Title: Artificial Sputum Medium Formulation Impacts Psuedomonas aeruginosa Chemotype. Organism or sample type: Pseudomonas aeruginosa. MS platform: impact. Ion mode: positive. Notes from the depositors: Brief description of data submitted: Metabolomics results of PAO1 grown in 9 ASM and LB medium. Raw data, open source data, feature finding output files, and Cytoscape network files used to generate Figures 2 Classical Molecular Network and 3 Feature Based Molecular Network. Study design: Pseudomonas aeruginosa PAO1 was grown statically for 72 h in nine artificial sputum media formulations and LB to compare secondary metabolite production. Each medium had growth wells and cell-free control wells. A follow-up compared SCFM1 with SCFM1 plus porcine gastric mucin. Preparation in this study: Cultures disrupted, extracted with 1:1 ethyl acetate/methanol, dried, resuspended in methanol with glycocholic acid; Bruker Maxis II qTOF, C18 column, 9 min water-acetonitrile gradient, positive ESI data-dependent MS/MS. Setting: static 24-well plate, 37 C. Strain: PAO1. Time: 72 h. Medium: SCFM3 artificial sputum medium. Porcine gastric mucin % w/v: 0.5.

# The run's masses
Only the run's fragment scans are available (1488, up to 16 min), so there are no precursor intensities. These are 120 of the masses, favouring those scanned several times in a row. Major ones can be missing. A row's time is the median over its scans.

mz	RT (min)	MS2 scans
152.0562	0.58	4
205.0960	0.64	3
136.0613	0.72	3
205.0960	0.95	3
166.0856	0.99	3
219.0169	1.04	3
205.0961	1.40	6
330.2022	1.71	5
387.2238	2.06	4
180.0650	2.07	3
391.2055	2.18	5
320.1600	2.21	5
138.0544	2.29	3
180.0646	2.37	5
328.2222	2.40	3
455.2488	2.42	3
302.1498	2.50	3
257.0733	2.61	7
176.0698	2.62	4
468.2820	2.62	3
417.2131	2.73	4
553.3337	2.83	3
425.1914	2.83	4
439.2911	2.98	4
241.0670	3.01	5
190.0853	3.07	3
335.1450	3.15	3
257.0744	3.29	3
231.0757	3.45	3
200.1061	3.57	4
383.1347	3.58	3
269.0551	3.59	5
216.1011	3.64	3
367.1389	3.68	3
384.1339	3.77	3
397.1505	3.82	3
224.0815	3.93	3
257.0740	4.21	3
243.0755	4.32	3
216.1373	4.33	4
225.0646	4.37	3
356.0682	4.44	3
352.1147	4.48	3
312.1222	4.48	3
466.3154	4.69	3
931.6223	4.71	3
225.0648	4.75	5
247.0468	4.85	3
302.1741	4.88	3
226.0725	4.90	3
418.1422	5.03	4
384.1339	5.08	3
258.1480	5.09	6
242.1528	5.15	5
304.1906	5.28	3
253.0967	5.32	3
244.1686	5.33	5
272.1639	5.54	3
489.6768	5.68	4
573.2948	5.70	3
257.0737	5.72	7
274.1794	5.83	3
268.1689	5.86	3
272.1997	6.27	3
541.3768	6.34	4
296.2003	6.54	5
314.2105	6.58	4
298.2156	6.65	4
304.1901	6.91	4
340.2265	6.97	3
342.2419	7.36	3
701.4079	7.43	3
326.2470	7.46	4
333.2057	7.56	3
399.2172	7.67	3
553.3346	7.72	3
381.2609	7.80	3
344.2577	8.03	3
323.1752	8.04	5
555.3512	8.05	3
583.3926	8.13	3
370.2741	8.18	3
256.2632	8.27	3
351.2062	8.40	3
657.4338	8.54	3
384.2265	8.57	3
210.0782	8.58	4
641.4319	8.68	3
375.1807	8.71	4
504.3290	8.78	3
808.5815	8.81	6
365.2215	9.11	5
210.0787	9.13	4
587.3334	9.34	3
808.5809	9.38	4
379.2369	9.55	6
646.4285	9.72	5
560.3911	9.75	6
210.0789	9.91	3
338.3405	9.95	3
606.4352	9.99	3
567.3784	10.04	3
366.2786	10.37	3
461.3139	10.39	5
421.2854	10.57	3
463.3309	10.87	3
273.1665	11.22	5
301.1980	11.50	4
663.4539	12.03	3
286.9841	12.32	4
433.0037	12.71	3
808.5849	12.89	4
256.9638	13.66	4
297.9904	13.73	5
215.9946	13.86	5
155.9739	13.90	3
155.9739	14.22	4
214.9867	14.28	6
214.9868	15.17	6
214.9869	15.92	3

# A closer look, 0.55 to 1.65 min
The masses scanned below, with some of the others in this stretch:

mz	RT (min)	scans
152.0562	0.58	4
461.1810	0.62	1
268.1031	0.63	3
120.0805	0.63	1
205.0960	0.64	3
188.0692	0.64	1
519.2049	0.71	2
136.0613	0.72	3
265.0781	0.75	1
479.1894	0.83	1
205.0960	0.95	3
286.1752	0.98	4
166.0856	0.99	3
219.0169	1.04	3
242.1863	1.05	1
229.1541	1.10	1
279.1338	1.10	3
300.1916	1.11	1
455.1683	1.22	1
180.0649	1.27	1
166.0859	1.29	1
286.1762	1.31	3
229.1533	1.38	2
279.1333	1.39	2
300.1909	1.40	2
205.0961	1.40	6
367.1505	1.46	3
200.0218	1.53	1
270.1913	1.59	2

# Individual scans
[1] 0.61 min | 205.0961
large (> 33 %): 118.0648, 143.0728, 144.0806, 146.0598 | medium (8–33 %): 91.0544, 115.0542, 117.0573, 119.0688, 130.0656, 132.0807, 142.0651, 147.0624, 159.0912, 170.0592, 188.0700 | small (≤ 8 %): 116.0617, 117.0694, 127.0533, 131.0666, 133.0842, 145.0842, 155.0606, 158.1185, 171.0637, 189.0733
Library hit: Tryptophan; C11H12N2O2; [M+H]+; NC(Cc1c[nH]c2ccccc12)C(=O)O. Class: Indoles and derivatives.
Peak assignments:
91.0544: C7H7+ (loss of C4H6N2O2)
115.0542: C9H7+ (loss of C2H6N2O2)
117.0694: C9H9+ (loss of C2H4N2O2)
118.0648: C8H8N+ (loss of C3H5NO2)
127.0533: C10H7+ (loss of CH6N2O2)
130.0656: C9H8N+ indolylmethyl (quinolinium)
132.0807: C9H10N+ (loss of C2H3NO2)
142.0651: C10H8N+ (loss of CH5NO2)
143.0728: C10H9N+•
144.0806: C10H10N+ (loss of CH3NO2)
146.0598: C9H8NO+ (loss of C2H5NO)
159.0912: C10H11N2+ tryptophan immonium
170.0592: C11H8NO+ (loss of H2O + NH3)
188.0700: C11H10NO2+ (loss of NH3)

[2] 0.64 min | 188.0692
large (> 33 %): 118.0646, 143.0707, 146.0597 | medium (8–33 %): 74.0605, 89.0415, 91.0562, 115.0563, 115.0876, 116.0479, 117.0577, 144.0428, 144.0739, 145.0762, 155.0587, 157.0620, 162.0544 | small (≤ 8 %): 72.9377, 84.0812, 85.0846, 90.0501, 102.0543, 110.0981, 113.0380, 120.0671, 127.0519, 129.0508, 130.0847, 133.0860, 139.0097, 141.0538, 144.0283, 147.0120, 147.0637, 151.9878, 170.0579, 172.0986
Appears at about the same time as scan 1, and together they fit one molecule, C11H12N2O2, as [M+H]+ there and [M+H-NH3]+ here. So this ion is probably C11H10NO2+.
Peak assignments:
113.0380: C9H5+ (loss of C2H5NO2)
117.0577: C8H7N+•
118.0646: C8H8N+ (loss of C3H2O2)
144.0428: C9H6NO+ (loss of C2H4O)
146.0597: C9H8NO+ (loss of C2H2O)
162.0544: C9H8NO2+ (loss of C2H2)

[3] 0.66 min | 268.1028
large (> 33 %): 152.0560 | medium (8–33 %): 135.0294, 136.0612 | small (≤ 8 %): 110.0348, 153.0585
Tentatively 2'-Deoxyguanosine, N=c1nc(O)c2ncn(C3CC(O)C(CO)O3)c2[nH]1 (C10H13N5O4, [M+H]+). (p = 0.58). Likely class: Purine nucleosides.
Candidates for C10H13N5O4 [M+H]+, with the chance of each:
58% 2'-Deoxyguanosine, N=c1nc(O)c2ncn(C3CC(O)C(CO)O3)c2[nH]1
42% none of these
Peak assignments:
135.0294: C5H3N4O+ (loss of C5H11NO3)
136.0612: C5H6N5+ (loss of C5H8O4)
152.0560: C5H6N5O+ (loss of C5H8O3)

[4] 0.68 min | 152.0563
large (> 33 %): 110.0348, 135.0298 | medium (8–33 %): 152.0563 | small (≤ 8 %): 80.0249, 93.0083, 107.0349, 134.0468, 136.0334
Ion formula C5H6N5O+; adduct and structure open. (p = 1.00).
Peak assignments:
107.0349: C4H3N4+ (loss of CH3NO)
110.0348: C4H4N3O+ (loss of CH2N2)
134.0468: C5H4N5+ (loss of H2O)
135.0298: C5H3N4O+ (loss of NH3)
152.0563: precursor

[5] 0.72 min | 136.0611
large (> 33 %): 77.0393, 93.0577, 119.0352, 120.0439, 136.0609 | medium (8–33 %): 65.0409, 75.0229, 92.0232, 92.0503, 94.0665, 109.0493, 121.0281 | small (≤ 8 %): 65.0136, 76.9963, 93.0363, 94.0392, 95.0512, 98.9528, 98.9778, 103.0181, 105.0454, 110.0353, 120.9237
Ion formula C5H6N5+; adduct and structure open. (p = 1.00). Likely class: Imidazopyrimidines.
Peak assignments:
92.0232: C4H2N3+ (loss of CH4N2)
94.0392: C4H4N3+ (loss of CH2N2)
119.0352: C5H3N4+ (loss of NH3)
120.0439: C5H4N4+•
136.0609: precursor

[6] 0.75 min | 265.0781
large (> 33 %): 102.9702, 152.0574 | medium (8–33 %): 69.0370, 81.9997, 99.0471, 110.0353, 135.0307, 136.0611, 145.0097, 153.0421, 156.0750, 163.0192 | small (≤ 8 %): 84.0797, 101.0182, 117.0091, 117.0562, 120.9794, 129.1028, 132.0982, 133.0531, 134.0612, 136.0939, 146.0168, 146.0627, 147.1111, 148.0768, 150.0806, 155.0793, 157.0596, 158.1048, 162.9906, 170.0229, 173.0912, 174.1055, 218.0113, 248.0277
Likely formula C10H14N2O5 ([M+Na]+, ion C10H14N2NaO5+). This ion alone may not settle the call. (p = 0.74).
Peak assignments:
84.0797: C5H10N+ (loss of C5H4NNaO5)
110.0353: C6H6O2+•
129.1028: C6H13N2O+ (loss of C4HNaO4)
135.0307: C7H5NO2+•
136.0611: C4H10NO4+ (loss of C6H4NNaO)
145.0097: C3H6NaO5+ (loss of C7H8N2)
152.0574: C7H8N2O2+•
157.0596: C6H9N2O3+ (loss of C4H5NaO2)
173.0912: C7H13N2O3+ (loss of C3HNaO2)

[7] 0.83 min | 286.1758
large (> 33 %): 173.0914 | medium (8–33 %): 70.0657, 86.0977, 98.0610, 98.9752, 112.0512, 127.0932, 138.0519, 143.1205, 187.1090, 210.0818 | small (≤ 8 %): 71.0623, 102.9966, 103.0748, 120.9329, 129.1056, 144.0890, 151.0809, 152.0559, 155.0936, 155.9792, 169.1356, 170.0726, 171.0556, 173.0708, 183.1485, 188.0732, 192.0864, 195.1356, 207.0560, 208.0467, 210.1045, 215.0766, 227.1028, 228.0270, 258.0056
Best ion formula, uncertain: C13H24N3O4+. (p = 0.65). Likely class: Carboxylic acids and derivatives.
Candidates for C13H23N3O4 [M+H]+, with the chance of each:
22% Ile-Pro-Gly, CCC(C)C(N)C(=O)N1CCCC1C(=O)NCC(=O)O
21% Leu-Pro-Gly, CC(C)CC(N)C(=O)N1CCCC1C(=O)NCC(=O)O
5% Ile-Gly-Pro, CCC(C)C(N)C(=O)NCC(=O)N1CCCC1C(=O)O
5% CC(C)CC(N)C(=O)NCC(=O)N1CCCC1C(=O)O
47% none of these
Peak assignments:
70.0657: C4H8N+
98.0610: C5H8NO+ (loss of C8H16N2O3)
103.0748: C5H11O2+ (loss of C8H13N3O2)
112.0512: C4H6N3O+ (loss of C9H18O3)
173.0708: C10H9N2O+
173.0914: C7H13N2O3+ (loss of C6H11NO)
183.1485: C10H19N2O+ (loss of C3H5NO3)
187.1090: C11H13N3+•
227.1028: C10H15N2O4+ (loss of C3H9N)

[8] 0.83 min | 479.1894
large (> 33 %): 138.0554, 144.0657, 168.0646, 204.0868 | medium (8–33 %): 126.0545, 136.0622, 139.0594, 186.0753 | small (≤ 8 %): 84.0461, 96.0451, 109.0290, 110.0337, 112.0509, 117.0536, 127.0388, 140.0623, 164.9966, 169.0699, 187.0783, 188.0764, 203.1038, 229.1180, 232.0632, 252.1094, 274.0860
[M+H-H2O]+ of C19H32N2O13; probably (NAG)(NAM)-None, CC(=O)NC1C(OC2C(CO)OC(O)C(NC(C)=O)C2OC(C)C(=O)O)OC(CO)C(O)C1O or a near isomer. (p = 0.79). Likely class: Organooxygen compounds.
Candidates, with the chance of each:
47% (NAG)(NAM)-None, CC(=O)NC1C(OC2C(CO)OC(O)C(NC(C)=O)C2OC(C)C(=O)O)OC(CO)C(O)C1O as [M+H-H2O]+
7% (NAG)(anNAM)-None, CC(=O)NC1C(OC2C3COC(O3)C(NC(C)=O)C2OC(C)C(=O)O)OC(CO)C(O)C1O as [M+H]+
7% beta-MurNAc-(1->4)-GlcpNAc, CC(=O)NC1C(O)OC(CO)C(OC2OC(CO)C(O)C(OC(C)C(=O)O)C2NC(C)=O)C1O as [M+H-H2O]+
3% CC(=O)NC1C(OC(=O)C(C)OC2C(O)C(CO)OC(O)C2NC(C)=O)OC(CO)C(O)C1O as [M+H-H2O]+
36% none of these
Peak assignments:
109.0290: C6H5O2+
126.0545: C6H8NO2+
127.0388: C6H7O3+
136.0622: C7H8N2O+•
138.0554: C7H8NO2+
144.0657: C6H10NO3+
168.0646: C8H10NO3+
186.0753: C8H12NO4+
204.0868: C8H14NO5+

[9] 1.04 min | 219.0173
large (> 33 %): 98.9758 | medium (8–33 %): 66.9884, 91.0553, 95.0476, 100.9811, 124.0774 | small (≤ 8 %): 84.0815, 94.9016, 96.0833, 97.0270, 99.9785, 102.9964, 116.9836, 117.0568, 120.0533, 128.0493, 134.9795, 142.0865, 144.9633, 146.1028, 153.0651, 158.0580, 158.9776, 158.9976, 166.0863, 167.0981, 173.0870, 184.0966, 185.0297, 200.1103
Likely inorganic or metal-containing ion. A better scan would help confirm this. (p = 0.78)

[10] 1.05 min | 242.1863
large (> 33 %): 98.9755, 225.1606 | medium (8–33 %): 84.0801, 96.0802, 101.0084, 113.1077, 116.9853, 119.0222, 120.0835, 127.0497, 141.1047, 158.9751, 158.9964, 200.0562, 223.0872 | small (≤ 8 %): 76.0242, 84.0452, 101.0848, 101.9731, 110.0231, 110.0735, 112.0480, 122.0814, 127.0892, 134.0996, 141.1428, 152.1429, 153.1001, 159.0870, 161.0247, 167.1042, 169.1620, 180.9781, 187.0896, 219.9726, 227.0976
Precursor loses NH3 to 225.1606. Low-mass fragments fit 113.1077 C6H13N2+, 96.0802 C6H10N+, 84.0801 C5H10N+, 84.0452 C4H6NO+. No formula scored well. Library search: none.

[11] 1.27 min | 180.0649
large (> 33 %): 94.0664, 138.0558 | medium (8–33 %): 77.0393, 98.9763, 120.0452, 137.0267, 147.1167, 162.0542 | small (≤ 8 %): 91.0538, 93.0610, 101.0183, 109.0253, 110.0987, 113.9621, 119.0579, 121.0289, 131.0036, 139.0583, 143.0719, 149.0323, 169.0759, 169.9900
Likely formula C9H9NO3 ([M+H]+, ion C9H10NO3+). (p = 0.98).
Peak assignments:
77.0393: C6H5+ (loss of C3H5NO3)
91.0538: C7H7+ (loss of C2H3NO3)
120.0452: C7H6NO+ (loss of C2H4O2)
121.0289: C7H5O2+ (loss of C2H5NO)
138.0558: C7H8NO2+ (loss of C2H2O)
162.0542: C9H8NO2+ (loss of H2O)

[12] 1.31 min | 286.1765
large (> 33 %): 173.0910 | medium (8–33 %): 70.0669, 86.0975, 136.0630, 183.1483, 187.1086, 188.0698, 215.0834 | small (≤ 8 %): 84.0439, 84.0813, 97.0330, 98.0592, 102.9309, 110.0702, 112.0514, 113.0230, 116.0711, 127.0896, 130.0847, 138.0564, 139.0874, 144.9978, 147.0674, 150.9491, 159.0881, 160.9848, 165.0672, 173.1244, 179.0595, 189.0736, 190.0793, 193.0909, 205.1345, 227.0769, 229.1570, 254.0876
Likely formula C13H23N3O4 ([M+H]+, ion C13H24N3O4+). A better scan would help confirm this. (p = 0.70).
Peak assignments:
84.0813: C5H10N+
98.0592: C5H8NO+ (loss of C8H16N2O3)
113.0230: C5H5O3+ (loss of C8H19N3O)
130.0847: C6H12NO2+ (loss of C7H12N2O2)
136.0630: C7H8N2O+•
139.0874: C7H11N2O+ (loss of C6H13NO3)
173.0910: C7H13N2O3+ (loss of C6H11NO)
183.1483: C10H19N2O+ (loss of C3H5NO3)
187.1086: C8H15N2O3+ (loss of C5H9NO)
205.1345: C12H17N2O+

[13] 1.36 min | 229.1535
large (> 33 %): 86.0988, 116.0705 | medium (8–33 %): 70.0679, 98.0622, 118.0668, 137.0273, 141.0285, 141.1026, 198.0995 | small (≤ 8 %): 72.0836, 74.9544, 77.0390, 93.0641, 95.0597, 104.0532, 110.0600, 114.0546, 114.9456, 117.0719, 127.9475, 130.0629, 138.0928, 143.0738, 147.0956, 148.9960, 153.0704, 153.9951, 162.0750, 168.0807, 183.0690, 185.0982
Likely formula C11H20N2O3 ([M+H]+, ion C11H21N2O3+). (p = 0.94). Likely class: Carboxylic acids and derivatives.
Candidates for C11H20N2O3 [M+H]+, with the chance of each:
14% H-Ile-Pro-OH, CCC(C)C(N)C(=O)N1CCCC1C(=O)O
12% Leucylproline, CC(C)CC(N)C(=O)N1CCCC1C(=O)O
74% none of these
Peak assignments:
77.0390: C6H5+
95.0597: C5H7N2+ (loss of C6H14O3)
110.0600: C6H8NO+ (loss of C5H13NO2)
114.0546: C5H8NO2+ (loss of C6H13NO)
116.0705: C5H10NO2+ (loss of C6H11NO)
141.1026: C7H13N2O+ (loss of C4H8O2)

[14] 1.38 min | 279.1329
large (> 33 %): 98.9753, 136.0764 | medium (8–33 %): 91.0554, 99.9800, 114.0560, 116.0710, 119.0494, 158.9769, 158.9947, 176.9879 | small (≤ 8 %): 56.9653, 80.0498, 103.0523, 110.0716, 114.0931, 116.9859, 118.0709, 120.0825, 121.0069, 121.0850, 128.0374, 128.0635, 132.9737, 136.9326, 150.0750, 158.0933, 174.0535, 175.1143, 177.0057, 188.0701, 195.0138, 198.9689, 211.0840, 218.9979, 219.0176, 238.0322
Ion formula C14H19N2O4+; adduct and structure open. A better scan would help confirm this. Much of the strong signal is not assigned to this ion.

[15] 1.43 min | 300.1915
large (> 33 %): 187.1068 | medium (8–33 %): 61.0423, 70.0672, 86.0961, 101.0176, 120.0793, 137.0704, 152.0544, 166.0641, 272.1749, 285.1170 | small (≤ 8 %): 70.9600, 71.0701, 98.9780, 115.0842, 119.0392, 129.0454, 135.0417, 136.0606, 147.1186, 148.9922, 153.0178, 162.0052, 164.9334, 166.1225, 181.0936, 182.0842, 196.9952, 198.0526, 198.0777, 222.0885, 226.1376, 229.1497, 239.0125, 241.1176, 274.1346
Likely formula C14H25N3O4 ([M+H]+, ion C14H26N3O4+). (p = 0.79).
Candidates for C14H25N3O4 [M+H]+, with the chance of each:
21% Ile-Pro-Ala, CCC(C)C(N)C(=O)N1CCCC1C(=O)NC(C)C(=O)O
15% Leu-Pro-Ala, CC(C)CC(N)C(=O)N1CCCC1C(=O)NC(C)C(=O)O
4% CCC(C)C(N)C(=O)N1CCCC1C(=O)NCCC(=O)O (in silico)
60% none of these
Peak assignments:
86.0961: C5H12N+
120.0793: C8H10N+ (loss of C6H16N2O4)
129.0454: C8H5N2+
136.0606: C4H10NO4+ (loss of C10H16N2)
137.0704: C7H9N2O+ (loss of C7H17NO3)
153.0178: C7H5O4+
166.1225: C10H16NO+ (loss of C4H10N2O3)
187.1068: C8H15N2O3+ (loss of C6H11NO)
241.1176: C11H17N2O4+ (loss of C3H9N)

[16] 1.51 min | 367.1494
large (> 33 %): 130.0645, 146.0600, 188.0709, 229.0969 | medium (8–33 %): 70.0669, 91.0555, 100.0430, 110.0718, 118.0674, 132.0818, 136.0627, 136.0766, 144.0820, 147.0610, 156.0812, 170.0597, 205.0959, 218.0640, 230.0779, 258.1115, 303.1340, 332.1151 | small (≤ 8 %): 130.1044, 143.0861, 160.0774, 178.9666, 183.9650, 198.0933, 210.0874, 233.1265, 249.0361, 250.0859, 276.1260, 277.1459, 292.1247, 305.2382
Tentatively 1-beta-D-Glucopyranosyl-L-tryptophan, NC(Cc1cn(C2OC(CO)C(O)C(O)C2O)c2ccccc12)C(=O)O (C17H22N2O7, [M+H]+). (p = 0.65). Likely class: Nucleoside and nucleotide analogues.
Candidates for C17H22N2O7 [M+H]+, with the chance of each:
65% 1-beta-D-Glucopyranosyl-L-tryptophan, NC(Cc1cn(C2OC(CO)C(O)C(O)C2O)c2ccccc12)C(=O)O
9% Tryptophan 2-C-mannoside, NC(Cc1c(C2OC(CO)C(O)C(O)C2O)[nH]c2ccccc12)C(=O)O
26% none of these
Peak assignments:
130.0645: C9H8N+
136.0627: C7H8N2O+•
136.0766: C8H10NO+
143.0861: C11H11+
146.0600: C9H8NO+
156.0812: C11H10N+
170.0597: C11H8NO+ (loss of C6H15NO6)
188.0709: C11H10NO2+ (loss of C6H13NO5)
205.0959: C11H13N2O2+ (loss of C6H10O5)
218.0640: C8H12NO6+ (loss of C9H11NO)
229.0969: C13H13N2O2+ (loss of C4H10O5)
230.0779: C10H14O6+•
233.1265: C13H17N2O2+ (loss of C4H6O5)
250.0859: C16H12NO2+
258.1115: C15H16NO3+ (loss of C2H7NO4)
303.1340: C16H19N2O4+ (loss of CH2O2 + H2O)

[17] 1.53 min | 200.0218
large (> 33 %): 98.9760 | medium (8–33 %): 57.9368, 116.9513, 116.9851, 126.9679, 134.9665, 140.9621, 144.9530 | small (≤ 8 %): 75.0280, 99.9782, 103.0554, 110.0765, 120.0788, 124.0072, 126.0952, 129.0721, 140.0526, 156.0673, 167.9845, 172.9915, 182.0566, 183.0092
Likely inorganic or metal-containing ion. (p = 0.80)

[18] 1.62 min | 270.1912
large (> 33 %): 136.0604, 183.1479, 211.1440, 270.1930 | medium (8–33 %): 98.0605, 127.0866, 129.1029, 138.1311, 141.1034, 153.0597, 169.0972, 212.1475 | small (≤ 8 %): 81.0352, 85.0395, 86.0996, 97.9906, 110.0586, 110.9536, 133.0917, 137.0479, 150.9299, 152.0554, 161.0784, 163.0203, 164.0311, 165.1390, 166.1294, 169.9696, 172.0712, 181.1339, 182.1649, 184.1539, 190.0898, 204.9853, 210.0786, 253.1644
Best ion formula, uncertain: C12H24N5O2+. (p = 0.58).
Candidates for C12H23N5O2 [M+H]+, with the chance of each:
39% cyclo(L-Leu-Arg), CC(C)CC1NC(=O)C(CCCNC(=N)N)NC1=O
61% none of these
Peak assignments:
85.0395: C3H5N2O+ (loss of C9H19N3O)
98.0605: C5H8NO+ (loss of C7H16N4O)
127.0866: C6H11N2O+ (loss of C6H13N3O)
129.1029: C6H13N2O+ (loss of C6H11N3O)
136.0604: C5H6N5+
165.1390: C10H17N2+ (loss of C2H7N3O2)
169.0972: C8H13N2O2+ (loss of C4H11N3)
181.1339: C10H17N2O+ (loss of C2H7N3O)
182.1649: C10H20N3+ (loss of C2H4N2O2)
183.1479: C10H19N2O+ (loss of C2H5N3O)
211.1440: C11H19N2O2+ (loss of CH5N3)
253.1644: C12H21N4O2+ (loss of NH3)
270.1930: precursor

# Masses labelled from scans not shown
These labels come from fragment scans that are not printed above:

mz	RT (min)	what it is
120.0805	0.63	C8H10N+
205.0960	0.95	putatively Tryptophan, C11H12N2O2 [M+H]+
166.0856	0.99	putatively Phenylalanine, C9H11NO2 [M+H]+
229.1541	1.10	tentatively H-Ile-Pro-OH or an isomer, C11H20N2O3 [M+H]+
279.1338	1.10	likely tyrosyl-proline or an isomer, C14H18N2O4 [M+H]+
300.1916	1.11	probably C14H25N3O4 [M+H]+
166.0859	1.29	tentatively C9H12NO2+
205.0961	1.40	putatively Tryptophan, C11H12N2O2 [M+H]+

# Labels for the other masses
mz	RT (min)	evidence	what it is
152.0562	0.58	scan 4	C5H6N5O+
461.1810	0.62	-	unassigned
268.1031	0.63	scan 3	tentatively 2'-Deoxyguanosine, C10H13N5O4 [M+H]+
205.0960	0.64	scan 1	putatively Tryptophan, C11H12N2O2 [M+H]+
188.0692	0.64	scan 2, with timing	probably [M+H-NH3]+ of the molecule that gives 205.0960 (putatively Tryptophan)
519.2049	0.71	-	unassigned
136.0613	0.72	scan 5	C5H6N5+
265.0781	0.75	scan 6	probably C10H14N2O5 [M+Na]+
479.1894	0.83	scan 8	likely (NAG)(NAM)-None or an isomer, C19H32N2O13 [M+H-H2O]+
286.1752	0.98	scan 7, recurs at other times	tentatively C13H24N3O4+ (perhaps background, or a peak's tail)
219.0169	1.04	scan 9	probably an inorganic or metal-containing ion
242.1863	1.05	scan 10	unassigned
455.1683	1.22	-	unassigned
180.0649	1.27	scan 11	probably C9H9NO3 [M+H]+
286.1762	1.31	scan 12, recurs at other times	probably C13H23N3O4 [M+H]+ (perhaps background, or a peak's tail)
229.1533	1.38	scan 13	probably C11H20N2O3 [M+H]+
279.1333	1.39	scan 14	probably C14H19N2O4+ (the spectrum may be mixed)
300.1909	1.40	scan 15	probably C14H25N3O4 [M+H]+
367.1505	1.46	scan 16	tentatively 1-beta-D-Glucopyranosyl-L-tryptophan, C17H22N2O7 [M+H]+
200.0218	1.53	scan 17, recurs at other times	probably an inorganic or metal-containing ion (perhaps background, or a peak's tail)
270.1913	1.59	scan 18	tentatively C12H24N5O2+

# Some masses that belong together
- At 0.64 min, 2 masses probably come from one molecule, putatively Tryptophan (C11H12N2O2): 205.0960 [M+H]+ and 188.0692 [M+H-NH3]+.